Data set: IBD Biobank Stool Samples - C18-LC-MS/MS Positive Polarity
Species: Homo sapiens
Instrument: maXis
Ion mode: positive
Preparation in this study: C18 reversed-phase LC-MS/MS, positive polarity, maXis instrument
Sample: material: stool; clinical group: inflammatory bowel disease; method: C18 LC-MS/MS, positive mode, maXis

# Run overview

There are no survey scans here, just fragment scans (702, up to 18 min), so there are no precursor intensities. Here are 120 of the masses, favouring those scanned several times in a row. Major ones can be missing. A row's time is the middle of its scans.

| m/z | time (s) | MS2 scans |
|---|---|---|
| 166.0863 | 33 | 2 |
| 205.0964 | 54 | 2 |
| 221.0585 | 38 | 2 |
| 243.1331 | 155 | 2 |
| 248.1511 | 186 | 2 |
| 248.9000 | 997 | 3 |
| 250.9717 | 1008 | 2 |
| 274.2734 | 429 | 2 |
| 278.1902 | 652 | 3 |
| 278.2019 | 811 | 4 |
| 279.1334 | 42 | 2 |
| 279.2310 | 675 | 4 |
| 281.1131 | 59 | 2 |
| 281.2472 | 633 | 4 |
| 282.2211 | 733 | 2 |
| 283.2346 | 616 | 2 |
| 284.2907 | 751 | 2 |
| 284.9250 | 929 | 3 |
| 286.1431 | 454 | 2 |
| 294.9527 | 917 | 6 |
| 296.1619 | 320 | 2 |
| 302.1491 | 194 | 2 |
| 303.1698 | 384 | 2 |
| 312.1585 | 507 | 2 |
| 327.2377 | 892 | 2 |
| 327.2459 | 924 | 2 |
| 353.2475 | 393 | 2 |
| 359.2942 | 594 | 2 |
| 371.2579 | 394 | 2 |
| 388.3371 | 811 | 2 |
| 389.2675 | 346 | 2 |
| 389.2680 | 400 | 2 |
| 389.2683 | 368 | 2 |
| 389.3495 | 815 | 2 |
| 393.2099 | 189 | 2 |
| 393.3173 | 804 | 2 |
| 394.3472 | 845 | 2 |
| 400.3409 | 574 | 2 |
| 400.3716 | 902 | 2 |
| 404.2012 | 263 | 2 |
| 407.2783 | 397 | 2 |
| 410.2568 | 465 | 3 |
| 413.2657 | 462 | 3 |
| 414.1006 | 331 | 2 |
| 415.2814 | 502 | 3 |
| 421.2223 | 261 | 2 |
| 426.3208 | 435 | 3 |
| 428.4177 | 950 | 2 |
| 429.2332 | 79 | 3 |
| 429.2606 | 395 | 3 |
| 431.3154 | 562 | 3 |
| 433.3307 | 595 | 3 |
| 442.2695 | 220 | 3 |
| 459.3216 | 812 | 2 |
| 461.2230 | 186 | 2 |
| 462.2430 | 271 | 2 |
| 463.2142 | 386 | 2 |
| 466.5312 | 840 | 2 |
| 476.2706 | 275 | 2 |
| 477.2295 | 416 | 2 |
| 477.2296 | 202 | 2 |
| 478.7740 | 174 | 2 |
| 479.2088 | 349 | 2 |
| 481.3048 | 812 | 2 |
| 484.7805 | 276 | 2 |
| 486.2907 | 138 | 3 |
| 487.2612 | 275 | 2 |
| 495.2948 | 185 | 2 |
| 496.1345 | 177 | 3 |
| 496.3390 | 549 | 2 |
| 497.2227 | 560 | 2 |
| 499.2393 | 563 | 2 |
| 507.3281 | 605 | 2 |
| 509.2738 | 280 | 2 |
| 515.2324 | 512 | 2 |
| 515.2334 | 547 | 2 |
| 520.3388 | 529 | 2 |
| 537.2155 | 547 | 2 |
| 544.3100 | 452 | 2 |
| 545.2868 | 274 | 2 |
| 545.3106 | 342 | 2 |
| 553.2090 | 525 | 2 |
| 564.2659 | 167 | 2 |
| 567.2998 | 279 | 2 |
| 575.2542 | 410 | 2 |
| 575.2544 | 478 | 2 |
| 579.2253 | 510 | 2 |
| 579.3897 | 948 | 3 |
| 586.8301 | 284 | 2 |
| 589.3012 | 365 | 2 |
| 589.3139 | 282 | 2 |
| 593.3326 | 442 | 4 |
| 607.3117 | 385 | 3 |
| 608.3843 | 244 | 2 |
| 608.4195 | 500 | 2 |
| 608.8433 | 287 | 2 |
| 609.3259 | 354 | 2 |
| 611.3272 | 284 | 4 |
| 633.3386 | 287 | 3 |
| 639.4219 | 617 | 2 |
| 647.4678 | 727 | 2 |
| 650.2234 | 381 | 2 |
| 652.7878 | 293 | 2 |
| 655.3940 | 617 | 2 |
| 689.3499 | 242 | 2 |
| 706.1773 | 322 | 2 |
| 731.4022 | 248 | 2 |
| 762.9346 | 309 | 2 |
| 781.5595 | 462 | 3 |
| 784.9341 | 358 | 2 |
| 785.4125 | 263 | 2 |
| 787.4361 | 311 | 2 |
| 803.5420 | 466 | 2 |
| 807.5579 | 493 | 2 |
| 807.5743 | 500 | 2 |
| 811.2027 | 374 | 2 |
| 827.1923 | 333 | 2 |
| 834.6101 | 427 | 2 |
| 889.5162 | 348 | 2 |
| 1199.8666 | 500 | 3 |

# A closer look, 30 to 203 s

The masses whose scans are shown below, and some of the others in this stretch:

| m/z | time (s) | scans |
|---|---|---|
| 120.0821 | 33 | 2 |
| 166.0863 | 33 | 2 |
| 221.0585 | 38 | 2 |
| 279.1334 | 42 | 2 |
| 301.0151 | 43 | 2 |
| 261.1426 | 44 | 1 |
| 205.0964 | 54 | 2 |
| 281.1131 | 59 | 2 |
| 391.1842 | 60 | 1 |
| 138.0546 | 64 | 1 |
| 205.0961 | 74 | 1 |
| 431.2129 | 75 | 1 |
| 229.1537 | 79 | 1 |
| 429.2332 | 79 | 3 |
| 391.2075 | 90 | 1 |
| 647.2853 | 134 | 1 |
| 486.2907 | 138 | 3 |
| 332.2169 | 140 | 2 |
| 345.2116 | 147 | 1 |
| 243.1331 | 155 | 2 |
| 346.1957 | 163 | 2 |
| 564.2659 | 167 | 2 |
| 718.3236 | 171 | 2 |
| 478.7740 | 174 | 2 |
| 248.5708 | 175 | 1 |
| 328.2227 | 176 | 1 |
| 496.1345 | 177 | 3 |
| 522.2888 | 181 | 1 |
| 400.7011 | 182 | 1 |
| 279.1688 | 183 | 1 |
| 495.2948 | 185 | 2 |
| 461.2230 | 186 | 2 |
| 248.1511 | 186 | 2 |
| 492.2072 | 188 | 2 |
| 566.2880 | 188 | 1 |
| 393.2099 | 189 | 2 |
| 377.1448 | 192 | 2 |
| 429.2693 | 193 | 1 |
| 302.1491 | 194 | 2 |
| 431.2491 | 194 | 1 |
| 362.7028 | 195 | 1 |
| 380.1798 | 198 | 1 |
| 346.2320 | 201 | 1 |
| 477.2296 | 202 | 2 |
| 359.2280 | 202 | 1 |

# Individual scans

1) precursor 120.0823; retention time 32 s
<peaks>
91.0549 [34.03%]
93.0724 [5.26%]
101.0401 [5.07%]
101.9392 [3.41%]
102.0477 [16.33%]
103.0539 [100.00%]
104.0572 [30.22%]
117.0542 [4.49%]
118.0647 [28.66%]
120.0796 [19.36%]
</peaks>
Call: Small ions: 118.0647 C8H8N+, 103.0539 C8H7+. Formula: undetermined. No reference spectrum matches.

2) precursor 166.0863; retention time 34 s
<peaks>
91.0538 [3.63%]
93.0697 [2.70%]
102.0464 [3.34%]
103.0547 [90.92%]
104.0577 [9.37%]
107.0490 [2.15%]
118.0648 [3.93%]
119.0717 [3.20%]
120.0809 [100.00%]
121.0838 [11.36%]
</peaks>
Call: Neutral formula C9H11NO2 ([M+H]+); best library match Phenylalanine, SMILES NC(Cc1ccccc1)C(=O)O. (Carboxylic acids and derivatives).
Peaks: 91.0538 C7H7+ benzyl/tropylium; 93.0697 C7H9+ (piece *Cc1ccccc1); 103.0547 C8H7+ (loss of CH5NO2); 107.0490 C7H7O+ (loss of C2H5NO); 118.0648 C8H8N+ (loss of CH4O2); 120.0809 C8H10N+ phenylalanine immonium

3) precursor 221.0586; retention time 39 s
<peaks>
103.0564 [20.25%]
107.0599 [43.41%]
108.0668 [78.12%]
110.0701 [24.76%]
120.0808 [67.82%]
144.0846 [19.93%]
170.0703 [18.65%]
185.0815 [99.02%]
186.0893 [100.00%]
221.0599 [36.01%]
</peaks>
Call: Tentative composition C10H10ClN4+.

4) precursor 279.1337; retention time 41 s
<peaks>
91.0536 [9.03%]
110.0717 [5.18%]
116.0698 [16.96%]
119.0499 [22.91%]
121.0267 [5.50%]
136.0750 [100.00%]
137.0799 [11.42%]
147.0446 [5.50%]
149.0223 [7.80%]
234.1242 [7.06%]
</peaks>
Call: [M+H]+ of C14H18N2O4: tyrosyl-proline, NC(Cc1ccc(O)cc1)C(=O)N1CCCC1C(=O)O, or an isomer much like it. Class: Carboxylic acids and derivatives.
Peaks: 91.0536 C7H7+ (loss of C7H12N2O4); 116.0698 C5H10NO2+ (loss of C9H9NO2); 136.0750 C8H10NO+ (loss of C6H9NO3); 149.0223 C8H5O3+ (loss of C6H14N2O)

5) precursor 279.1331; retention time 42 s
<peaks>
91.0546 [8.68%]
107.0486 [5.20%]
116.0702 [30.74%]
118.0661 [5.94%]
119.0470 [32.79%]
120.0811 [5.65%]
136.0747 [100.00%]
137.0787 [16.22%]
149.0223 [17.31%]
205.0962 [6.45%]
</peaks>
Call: Likely formula C14H18N2O4 ([M+H]+, ion C14H19N2O4+). Class: Carboxylic acids and derivatives.
Peaks: 91.0546 C7H7+ (loss of C7H12N2O4); 107.0486 C7H7O+ (loss of C7H12N2O3); 116.0702 C5H10NO2+ (loss of C9H9NO2); 120.0811 C8H10N+ (loss of C6H9NO4); 136.0747 C8H10NO+ (loss of C6H9NO3); 149.0223 C8H5O3+ (loss of C6H14N2O); 205.0962 C11H13N2O2+ (loss of C3H6O2)

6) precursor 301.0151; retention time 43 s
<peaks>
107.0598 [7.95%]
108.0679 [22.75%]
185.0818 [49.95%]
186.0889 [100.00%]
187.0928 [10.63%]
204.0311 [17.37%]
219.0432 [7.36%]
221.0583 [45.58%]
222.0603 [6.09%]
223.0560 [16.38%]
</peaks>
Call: Mass differences fit SO3 to 221.0583. Tentative formulas, best first: C10H10ClN4O3S+ 0.23. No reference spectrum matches.

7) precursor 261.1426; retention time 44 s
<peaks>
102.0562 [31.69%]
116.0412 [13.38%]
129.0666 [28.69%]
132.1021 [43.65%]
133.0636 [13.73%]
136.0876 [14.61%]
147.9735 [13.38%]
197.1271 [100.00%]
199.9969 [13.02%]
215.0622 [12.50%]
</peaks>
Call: Tentative composition C11H21N2O5+. This scan alone may not settle the call.

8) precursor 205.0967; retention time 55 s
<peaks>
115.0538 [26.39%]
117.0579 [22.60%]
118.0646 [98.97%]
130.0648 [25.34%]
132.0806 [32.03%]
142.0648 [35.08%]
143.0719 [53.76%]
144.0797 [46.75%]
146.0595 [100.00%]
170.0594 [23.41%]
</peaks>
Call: Putatively Tryptophan (C11H12N2O2, [M+H]+): NC(Cc1c[nH]c2ccccc12)C(=O)O. Class: Indoles and derivatives.
Peaks: 115.0538 C9H7+ (loss of C2H6N2O2); 117.0579 C8H7N+•; 118.0646 C8H8N+ (piece *c1c[nH]c2ccccc12); 130.0648 C9H8N+ indolylmethyl (quinolinium); 132.0806 C9H10N+ (piece *Cc1c[nH]c2ccccc12); 142.0648 C10H8N+ (loss of CH5NO2); 143.0719 C10H9N+•; 144.0797 C10H10N+ (loss of CH3NO2); 146.0595 C9H8NO+ (loss of C2H5NO); 170.0594 C11H8NO+ (loss of H2O + NH3)

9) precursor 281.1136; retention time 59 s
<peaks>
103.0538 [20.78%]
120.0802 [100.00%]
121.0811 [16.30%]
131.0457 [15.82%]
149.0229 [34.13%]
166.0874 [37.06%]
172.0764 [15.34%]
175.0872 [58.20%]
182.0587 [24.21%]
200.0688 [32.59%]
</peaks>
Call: Tentatively Asp-Phe, NC(CC(=O)O)C(=O)NC(Cc1ccccc1)C(=O)O or a related isomer (C13H16N2O5, [M+H]+). Class: Carboxylic acids and derivatives.
Peaks: 103.0538 C8H7+ (loss of C5H10N2O5); 120.0802 C8H10N+ (loss of C5H7NO5); 149.0229 C8H5O3+ (loss of C5H12N2O2); 182.0587 C12H8NO+; 200.0688 C12H10NO2+

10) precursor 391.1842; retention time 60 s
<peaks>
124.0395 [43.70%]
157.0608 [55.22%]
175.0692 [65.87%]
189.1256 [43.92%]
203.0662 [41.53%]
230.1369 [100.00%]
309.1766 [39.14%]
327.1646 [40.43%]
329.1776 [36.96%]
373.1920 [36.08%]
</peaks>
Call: Small ions: 124.0395 C6H6NO2+. Formula: undetermined. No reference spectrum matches.

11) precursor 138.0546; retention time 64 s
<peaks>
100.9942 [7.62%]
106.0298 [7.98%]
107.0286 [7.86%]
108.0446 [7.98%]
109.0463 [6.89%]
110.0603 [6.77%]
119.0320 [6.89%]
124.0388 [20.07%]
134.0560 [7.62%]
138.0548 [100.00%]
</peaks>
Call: Ion formula C7H8NO2+; adduct and structure open.

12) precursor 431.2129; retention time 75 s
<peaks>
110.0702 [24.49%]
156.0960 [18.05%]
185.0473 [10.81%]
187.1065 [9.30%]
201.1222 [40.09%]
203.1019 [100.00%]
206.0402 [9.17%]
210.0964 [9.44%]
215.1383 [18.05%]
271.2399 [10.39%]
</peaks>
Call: Likely formula C18H30N4O8 ([M+H]+, ion C18H31N4O8+).
Peaks: 110.0702 C5H8N3+; 185.0473 C11H7NO2+•; 187.1065 C8H15N2O3+; 201.1222 C9H17N2O3+; 203.1019 C8H15N2O4+; 206.0402 C5H8N3O6+; 210.0964 C7H16NO6+; 215.1383 C10H19N2O3+

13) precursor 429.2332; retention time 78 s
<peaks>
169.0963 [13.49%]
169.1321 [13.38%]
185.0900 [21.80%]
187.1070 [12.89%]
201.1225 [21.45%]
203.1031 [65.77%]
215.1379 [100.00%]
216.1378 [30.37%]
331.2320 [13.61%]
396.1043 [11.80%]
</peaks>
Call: Likely formula C19H32N4O7 ([M+H]+, ion C19H33N4O7+).
Structure candidates for C19H32N4O7 [M+H]+, most likely first: CC(C)C(NC(=O)C1CCCN1C(=O)C(NC(=O)C(N)CC(=O)O)C(C)C)C(=O)O (in silico): 10%; CC(C)C(N)C(=O)NC(CC(=O)O)C(=O)N1CCCC1C(=O)NC(C(=O)O)C(C)C (in silico): 3%; other: 87%
Peaks: 169.0963 C8H13N2O2+; 169.1321 C9H17N2O+; 187.1070 C8H15N2O3+; 201.1225 C9H17N2O3+; 203.1031 C8H15N2O4+; 215.1379 C10H19N2O3+; 216.1378 C14H18NO+; 331.2320 C15H31N4O4+ (loss of C4H2O3)

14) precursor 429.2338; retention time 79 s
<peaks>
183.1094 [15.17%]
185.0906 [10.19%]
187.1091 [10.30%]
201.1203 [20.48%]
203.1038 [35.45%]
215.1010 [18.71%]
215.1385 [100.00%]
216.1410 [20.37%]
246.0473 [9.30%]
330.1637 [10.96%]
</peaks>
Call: Likely formula C19H32N4O7 ([M+H]+, ion C19H33N4O7+).
Structure candidates for C19H32N4O7 [M+H]+, most likely first: CC(C)C(N)C(=O)NC(CC(=O)O)C(=O)N1CCCC1C(=O)NC(C(=O)O)C(C)C (in silico): 16%; other: 84%
Peaks: 185.0906 C8H13N2O3+; 187.1091 C11H13N3+•; 203.1038 C11H13N3O+•; 215.1010 C9H15N2O4+; 215.1385 C10H19N2O3+; 330.1637 C14H24N3O6+ (loss of C5H9NO)

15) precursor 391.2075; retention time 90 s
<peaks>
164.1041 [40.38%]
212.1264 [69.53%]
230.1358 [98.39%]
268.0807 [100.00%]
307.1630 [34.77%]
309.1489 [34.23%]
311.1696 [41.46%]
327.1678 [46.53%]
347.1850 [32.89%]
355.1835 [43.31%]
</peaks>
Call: Tentative composition C17H31N2O8+. This scan alone may not settle the call.

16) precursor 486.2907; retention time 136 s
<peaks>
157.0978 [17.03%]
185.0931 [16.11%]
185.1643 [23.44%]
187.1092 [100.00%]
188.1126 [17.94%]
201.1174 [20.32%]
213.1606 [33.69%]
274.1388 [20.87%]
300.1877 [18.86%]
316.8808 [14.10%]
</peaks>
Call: Tentative composition C22H40N5O7+.

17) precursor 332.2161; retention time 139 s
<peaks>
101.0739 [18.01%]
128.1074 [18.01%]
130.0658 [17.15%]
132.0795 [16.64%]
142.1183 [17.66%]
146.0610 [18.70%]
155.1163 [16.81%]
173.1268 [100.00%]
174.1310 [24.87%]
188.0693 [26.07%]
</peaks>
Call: Tentative composition C15H30N3O5+. The call may need more than this one scan.

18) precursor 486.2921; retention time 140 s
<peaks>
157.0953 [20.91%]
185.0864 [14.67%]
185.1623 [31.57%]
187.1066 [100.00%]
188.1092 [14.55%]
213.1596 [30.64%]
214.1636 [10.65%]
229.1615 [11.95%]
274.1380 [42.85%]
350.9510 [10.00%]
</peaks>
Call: Likely formula C22H39N5O7 ([M+H]+, ion C22H40N5O7+). Class: Polypeptides.
Structure candidates for C22H39N5O7 [M+H]+, most likely first: CC(C)CC(NC(=O)C(N)C(C)C)C(=O)NC(CO)C(=O)N1CCCC1C(=O)NC(C)C(=O)O: 16%; CCC(C)C(NC(=O)C(N)C(C)C)C(=O)NC(CO)C(=O)N1CCCC1C(=O)NC(C)C(=O)O (in silico): 3%; other: 81%
Peaks: 187.1066 C8H15N2O3+; 213.1596 C11H21N2O2+; 274.1380 C11H20N3O5+

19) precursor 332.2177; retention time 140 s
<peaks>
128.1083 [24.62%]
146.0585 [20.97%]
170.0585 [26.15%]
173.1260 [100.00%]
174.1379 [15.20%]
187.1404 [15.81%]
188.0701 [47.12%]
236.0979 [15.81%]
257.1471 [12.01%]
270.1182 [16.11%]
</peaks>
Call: Tentative composition C15H30N3O5+. The call may need more than this one scan. Much of the strong signal is not assigned to this ion.

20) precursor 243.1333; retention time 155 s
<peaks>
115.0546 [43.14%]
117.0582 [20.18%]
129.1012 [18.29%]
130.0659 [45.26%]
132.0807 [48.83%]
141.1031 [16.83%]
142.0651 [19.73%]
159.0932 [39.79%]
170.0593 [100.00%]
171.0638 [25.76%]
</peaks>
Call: Formula: undetermined. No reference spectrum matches.

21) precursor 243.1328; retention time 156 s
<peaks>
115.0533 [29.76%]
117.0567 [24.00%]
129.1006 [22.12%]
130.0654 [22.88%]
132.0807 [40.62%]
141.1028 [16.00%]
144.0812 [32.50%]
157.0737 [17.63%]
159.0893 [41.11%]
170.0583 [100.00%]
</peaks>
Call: Formula: undetermined. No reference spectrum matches.

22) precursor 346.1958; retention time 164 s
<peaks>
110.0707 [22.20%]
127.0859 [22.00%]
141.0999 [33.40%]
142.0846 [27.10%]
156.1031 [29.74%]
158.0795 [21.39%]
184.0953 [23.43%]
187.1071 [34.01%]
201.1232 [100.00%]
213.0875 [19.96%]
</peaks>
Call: Small ions: 110.0707 C5H8N3+. Often a marker: 110.0707 (histidine immonium); isomers are possible. Formula: undetermined. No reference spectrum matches.

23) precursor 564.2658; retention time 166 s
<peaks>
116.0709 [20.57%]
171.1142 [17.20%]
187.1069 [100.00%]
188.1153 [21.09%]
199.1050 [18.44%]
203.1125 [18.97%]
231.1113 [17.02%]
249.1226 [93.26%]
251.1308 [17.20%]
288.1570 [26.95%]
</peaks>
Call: Likely formula C26H37N5O9 ([M+H]+, ion C26H38N5O9+). This scan alone may not settle the call.
Structure candidates for C26H37N5O9 [M+H]+, most likely first: CC(NC(=O)C1CCCN1C(=O)C(NC(=O)C(Cc1ccccc1)NC(=O)C(N)CCC(=O)O)C(C)O)C(=O)O (in silico): 11%; other: 89%
Peaks: 116.0709 C5H10NO2+; 187.1069 C8H15N2O3+; 199.1050 C7H13N5O2+•; 203.1125 C7H15N4O3+; 231.1113 C13H15N2O2+; 249.1226 C13H17N2O3+; 251.1308 C17H17NO+•

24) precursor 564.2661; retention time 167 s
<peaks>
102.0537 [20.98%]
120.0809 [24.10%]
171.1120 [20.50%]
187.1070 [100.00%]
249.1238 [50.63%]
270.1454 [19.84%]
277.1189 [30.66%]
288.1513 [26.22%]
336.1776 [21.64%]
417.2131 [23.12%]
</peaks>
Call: Likely formula C26H37N5O9 ([M+H]+, ion C26H38N5O9+).
Structure candidates for C26H37N5O9 [M+H]+, most likely first: CC(NC(=O)C1CCCN1C(=O)C(NC(=O)C(Cc1ccccc1)NC(=O)C(N)CCC(=O)O)C(C)O)C(=O)O (in silico): 13%; other: 87%
Peaks: 102.0537 C4H8NO2+; 120.0809 C8H10N+; 171.1120 C8H15N2O2+; 187.1070 C8H15N2O3+; 249.1238 C13H17N2O3+; 277.1189 C14H17N2O4+; 288.1513 C7H22N5O7+; 417.2131 C21H29N4O5+ (loss of C5H9NO4)

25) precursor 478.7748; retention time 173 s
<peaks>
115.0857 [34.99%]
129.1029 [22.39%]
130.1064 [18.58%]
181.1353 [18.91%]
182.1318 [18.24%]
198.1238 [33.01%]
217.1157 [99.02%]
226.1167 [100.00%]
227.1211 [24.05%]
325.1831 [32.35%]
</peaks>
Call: Small ions: 115.0857 C5H11N2O+. Formula: undetermined. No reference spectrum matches.

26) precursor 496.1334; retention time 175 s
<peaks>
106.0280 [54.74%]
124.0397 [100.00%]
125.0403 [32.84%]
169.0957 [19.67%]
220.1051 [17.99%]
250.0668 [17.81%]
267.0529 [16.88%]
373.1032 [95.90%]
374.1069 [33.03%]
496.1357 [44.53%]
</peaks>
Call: Small ions: 124.0397 C6H6NO2+. Formula: undetermined. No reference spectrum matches.

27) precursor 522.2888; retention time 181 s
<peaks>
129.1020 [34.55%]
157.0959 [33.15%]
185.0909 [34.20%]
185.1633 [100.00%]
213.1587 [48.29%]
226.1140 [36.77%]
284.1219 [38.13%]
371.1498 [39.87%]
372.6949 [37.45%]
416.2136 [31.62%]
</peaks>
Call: Small ions: 129.1020 C6H13N2O+. Formula: undetermined. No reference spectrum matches.

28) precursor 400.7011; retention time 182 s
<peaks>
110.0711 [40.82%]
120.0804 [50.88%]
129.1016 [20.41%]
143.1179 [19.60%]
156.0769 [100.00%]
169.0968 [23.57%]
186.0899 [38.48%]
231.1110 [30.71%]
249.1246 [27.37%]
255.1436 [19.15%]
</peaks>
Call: Small ions: 143.1179 C7H15N2O+, 120.0804 C8H10N+. Often a marker: 120.0804 (phenylalanine immonium); isomers are possible. Formula: undetermined. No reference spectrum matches.

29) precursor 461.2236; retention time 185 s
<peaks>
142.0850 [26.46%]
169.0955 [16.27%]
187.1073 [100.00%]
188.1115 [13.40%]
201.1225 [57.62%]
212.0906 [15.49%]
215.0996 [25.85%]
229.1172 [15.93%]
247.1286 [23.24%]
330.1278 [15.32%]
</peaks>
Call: Tentative composition C19H33N4O9+.
Peaks: 142.0850 C7H12NO2+; 187.1073 C8H15N2O3+; 201.1225 C9H17N2O3+; 212.0906 C10H14NO4+; 229.1172 C10H17N2O4+; 247.1286 C10H19N2O5+; 330.1278 C13H20N3O7+ (loss of C6H13NO2)

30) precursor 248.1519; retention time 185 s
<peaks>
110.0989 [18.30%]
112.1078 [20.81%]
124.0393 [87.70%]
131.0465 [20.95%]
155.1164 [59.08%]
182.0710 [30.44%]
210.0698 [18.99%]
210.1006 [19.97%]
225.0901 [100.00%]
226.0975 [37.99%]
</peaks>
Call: Formula: undetermined. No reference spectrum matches.

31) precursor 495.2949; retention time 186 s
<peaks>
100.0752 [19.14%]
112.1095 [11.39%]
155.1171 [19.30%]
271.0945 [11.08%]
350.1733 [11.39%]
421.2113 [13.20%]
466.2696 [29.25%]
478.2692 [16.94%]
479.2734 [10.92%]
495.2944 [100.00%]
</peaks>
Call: Likely formula C28H38N4O4 ([M+H]+, ion C28H39N4O4+).
Structure candidates for C28H38N4O4 [M+H]+, most likely first: O=C1CC2NCCCNCCCCN(CCCN1)C(=O)CCc1ccc(O)c(c1)Oc1ccc2cc1 (in silico): 8%; O=C1CC2NCCCNCCCCN(CCCN1)C(=O)C(Cc1ccc(O)cc1)c1cc2ccc1O (in silico): 3%; other: 89%
Peaks: 100.0752 C5H10NO+; 155.1171 C8H15N2O+; 350.1733 C22H24NO3+ (loss of C6H15N3O); 421.2113 C25H29N2O4+ (loss of C3H10N2); 466.2696 C27H36N3O4+ (loss of CH3N); 478.2692 C28H36N3O4+ (loss of NH3); 495.2944 C28H39N4O4+ precursor

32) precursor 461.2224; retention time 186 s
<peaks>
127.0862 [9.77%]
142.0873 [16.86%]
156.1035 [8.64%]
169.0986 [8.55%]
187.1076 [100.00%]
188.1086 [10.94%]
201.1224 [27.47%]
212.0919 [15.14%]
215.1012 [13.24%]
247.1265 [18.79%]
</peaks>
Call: Likely formula C19H32N4O9 ([M+H]+, ion C19H33N4O9+).
Peaks: 127.0862 C6H11N2O+; 187.1076 C8H15N2O3+; 201.1224 C9H17N2O3+; 212.0919 C10H14NO4+; 215.1012 C9H15N2O4+

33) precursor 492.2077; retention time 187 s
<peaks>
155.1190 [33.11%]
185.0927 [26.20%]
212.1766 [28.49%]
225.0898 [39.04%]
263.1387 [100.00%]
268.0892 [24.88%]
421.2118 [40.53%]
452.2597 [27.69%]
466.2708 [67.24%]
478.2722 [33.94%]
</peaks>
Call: Formula: undetermined. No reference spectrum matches.

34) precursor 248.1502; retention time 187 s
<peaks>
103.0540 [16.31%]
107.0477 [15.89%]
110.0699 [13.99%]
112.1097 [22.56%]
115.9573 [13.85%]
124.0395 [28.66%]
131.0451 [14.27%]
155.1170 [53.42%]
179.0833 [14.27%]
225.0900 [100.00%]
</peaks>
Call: Formula: undetermined. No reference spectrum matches.

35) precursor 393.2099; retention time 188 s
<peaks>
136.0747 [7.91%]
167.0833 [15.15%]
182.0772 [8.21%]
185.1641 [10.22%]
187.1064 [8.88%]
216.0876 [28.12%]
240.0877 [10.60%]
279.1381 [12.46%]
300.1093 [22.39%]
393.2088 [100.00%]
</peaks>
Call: Formula: undetermined. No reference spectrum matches.

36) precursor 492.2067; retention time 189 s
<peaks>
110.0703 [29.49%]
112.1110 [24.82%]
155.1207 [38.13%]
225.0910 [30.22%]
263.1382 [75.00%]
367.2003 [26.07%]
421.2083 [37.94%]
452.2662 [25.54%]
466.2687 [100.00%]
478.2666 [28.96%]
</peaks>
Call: Small ions: 112.1110 C7H14N+, 110.0703 C5H8N3+. Often a marker: 110.0703 (histidine immonium); isomers are possible. Formula: undetermined. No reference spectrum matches.

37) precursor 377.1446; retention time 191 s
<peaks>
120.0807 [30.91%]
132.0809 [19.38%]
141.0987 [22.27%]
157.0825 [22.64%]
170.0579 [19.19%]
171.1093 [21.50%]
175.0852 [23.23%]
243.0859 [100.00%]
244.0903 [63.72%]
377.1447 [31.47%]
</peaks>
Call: [M+H]+ of C17H20N4O6; best candidate, uncertain: Riboflavin, Cc1cc2nc3c(=O)[nH]c(=O)nc-3n(CC(O)C(O)C(O)CO)c2cc1C. Class: Pteridines and derivatives.
Structure candidates for C17H20N4O6 [M+H]+, most likely first: Riboflavin, Cc1cc2nc3c(=O)[nH]c(=O)nc-3n(CC(O)C(O)C(O)CO)c2cc1C: 58%; Cc1ccc2c(nc3c(=O)[nH]c(=O)nc-3n2CC(O)C(O)C(O)CO)c1C: 7%; other: 35%
Peaks: 120.0807 C8H10N+; 132.0809 C9H10N+; 170.0579 C9H6N4+•; 175.0852 C10H11N2O+; 377.1447 C17H21N4O6+ precursor

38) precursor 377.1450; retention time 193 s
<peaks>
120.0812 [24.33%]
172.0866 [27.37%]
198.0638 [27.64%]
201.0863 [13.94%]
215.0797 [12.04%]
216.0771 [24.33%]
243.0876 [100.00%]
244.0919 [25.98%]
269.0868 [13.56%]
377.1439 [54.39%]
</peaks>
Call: [M+H]+ of C17H20N4O6: Riboflavin, Cc1cc2nc3c(=O)[nH]c(=O)nc-3n(CC(O)C(O)C(O)CO)c2cc1C, or an isomer much like it. Class: Pteridines and derivatives.
Structure candidates for C17H20N4O6 [M+H]+, most likely first: Riboflavin, Cc1cc2nc3c(=O)[nH]c(=O)nc-3n(CC(O)C(O)C(O)CO)c2cc1C: 48%; Cc1cc2nc(-c3nnco3)c(=O)n(CC(O)C(O)C(O)CO)c2cc1C: 11%; Cc1cc2nc3[nH]c(=O)n(CC(O)C(O)C(O)CO)c(=O)c3nc2cc1C: 8%; Cc1ccc2c(nc3c(=O)[nH]c(=O)nc-3n2CC(O)C(O)C(O)CO)c1C: 6%; other: 27%
Peaks: 120.0812 C8H10N+; 172.0866 C10H10N3+; 198.0638 C8H10N2O4+•; 201.0863 C8H13N2O4+ (loss of C9H8N2O2); 215.0797 C12H11N2O2+ (loss of C5H10N2O4); 243.0876 C12H11N4O2+ (loss of C5H10O4); 269.0868 C10H13N4O5+ (loss of C7H8O); 377.1439 C17H21N4O6+ precursor

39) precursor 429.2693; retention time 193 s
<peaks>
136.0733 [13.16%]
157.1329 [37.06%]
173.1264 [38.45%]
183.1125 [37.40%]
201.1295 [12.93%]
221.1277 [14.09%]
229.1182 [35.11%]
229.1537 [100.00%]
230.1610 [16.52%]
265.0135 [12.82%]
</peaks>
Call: Formula: undetermined. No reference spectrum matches.

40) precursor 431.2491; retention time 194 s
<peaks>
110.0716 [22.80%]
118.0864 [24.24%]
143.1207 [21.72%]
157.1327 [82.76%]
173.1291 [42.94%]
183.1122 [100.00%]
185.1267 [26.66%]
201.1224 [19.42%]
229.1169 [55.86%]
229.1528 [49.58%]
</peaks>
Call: Small ions: 118.0864 C5H12NO2+. Formula: undetermined. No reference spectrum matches.

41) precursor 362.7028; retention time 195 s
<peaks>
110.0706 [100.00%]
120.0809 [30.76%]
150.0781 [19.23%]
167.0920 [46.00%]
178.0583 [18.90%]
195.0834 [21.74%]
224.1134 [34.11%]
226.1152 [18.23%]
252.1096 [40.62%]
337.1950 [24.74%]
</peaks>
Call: Small ions: 120.0809 C8H10N+, 110.0706 C5H8N3+. Often a marker: 120.0809 (phenylalanine immonium), 110.0706 (histidine immonium); isomers are possible. Formula: undetermined. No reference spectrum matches.

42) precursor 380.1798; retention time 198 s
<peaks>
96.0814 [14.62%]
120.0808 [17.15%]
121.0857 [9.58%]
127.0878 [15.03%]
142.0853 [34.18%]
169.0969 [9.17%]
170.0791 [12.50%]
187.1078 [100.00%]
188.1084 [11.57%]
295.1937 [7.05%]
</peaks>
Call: Small ions: 121.0857 C5H13O3+, 120.0808 C8H10N+, 96.0814 C6H10N+. Often a marker: 120.0808 (phenylalanine immonium); isomers are possible. Formula: undetermined. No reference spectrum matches.

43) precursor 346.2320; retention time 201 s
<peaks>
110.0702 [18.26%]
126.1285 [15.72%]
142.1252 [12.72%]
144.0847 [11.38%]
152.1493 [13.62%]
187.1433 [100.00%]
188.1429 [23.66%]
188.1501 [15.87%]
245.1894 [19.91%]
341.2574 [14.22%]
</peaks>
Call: Small ions: 110.0702 C5H8N3+. Often a marker: 110.0702 (histidine immonium); isomers are possible. Formula: undetermined. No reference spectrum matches.

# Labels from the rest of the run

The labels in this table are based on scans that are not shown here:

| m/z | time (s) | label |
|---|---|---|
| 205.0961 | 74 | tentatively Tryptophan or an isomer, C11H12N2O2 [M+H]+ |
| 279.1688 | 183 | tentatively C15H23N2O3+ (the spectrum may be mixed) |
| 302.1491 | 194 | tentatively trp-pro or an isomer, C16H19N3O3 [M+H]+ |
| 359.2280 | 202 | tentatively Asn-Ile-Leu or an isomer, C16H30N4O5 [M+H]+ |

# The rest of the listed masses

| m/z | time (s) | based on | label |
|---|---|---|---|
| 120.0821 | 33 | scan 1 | unknown |
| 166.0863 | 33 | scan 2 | putatively Phenylalanine, C9H11NO2 [M+H]+ |
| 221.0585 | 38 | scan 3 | tentatively C10H10ClN4+ |
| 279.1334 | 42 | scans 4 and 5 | tyrosyl-proline or an isomer, C14H18N2O4 [M+H]+ |
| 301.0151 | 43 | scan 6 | unknown |
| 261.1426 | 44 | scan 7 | tentatively C11H21N2O5+ |
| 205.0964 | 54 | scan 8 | putatively Tryptophan, C11H12N2O2 [M+H]+ |
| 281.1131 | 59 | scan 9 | tentatively Asp-Phe or an isomer, C13H16N2O5 [M+H]+ |
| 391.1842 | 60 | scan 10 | unknown |
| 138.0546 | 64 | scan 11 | probably C7H8NO2+ |
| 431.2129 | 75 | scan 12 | probably C18H30N4O8 [M+H]+ |
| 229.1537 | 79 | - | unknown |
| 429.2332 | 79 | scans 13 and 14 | probably C19H32N4O7 [M+H]+ |
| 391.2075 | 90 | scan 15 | tentatively C17H31N2O8+ |
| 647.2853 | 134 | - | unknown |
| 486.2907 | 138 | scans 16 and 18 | probably C22H39N5O7 [M+H]+ |
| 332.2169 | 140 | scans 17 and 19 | tentatively C15H30N3O5+ |
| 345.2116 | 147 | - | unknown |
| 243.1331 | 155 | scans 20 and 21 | unknown |
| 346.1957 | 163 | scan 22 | unknown |
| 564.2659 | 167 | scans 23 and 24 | probably C26H37N5O9 [M+H]+ |
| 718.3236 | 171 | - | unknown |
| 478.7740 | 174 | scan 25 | unknown |
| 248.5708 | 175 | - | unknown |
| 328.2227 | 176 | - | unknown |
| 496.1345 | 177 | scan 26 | unknown |
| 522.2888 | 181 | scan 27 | unknown |
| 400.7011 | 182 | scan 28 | unknown |
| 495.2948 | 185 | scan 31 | probably C28H38N4O4 [M+H]+ |
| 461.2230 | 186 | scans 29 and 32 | probably C19H32N4O9 [M+H]+ |
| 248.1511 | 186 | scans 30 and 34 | unknown |
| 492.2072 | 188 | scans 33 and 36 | unknown |
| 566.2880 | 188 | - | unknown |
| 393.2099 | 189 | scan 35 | unknown |
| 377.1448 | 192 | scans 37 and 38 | Riboflavin or an isomer, C17H20N4O6 [M+H]+ |
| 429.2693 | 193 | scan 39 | unknown |
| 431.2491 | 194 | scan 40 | unknown |
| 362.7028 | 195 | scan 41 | unknown |
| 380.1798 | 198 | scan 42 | unknown |
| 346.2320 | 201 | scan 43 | unknown |
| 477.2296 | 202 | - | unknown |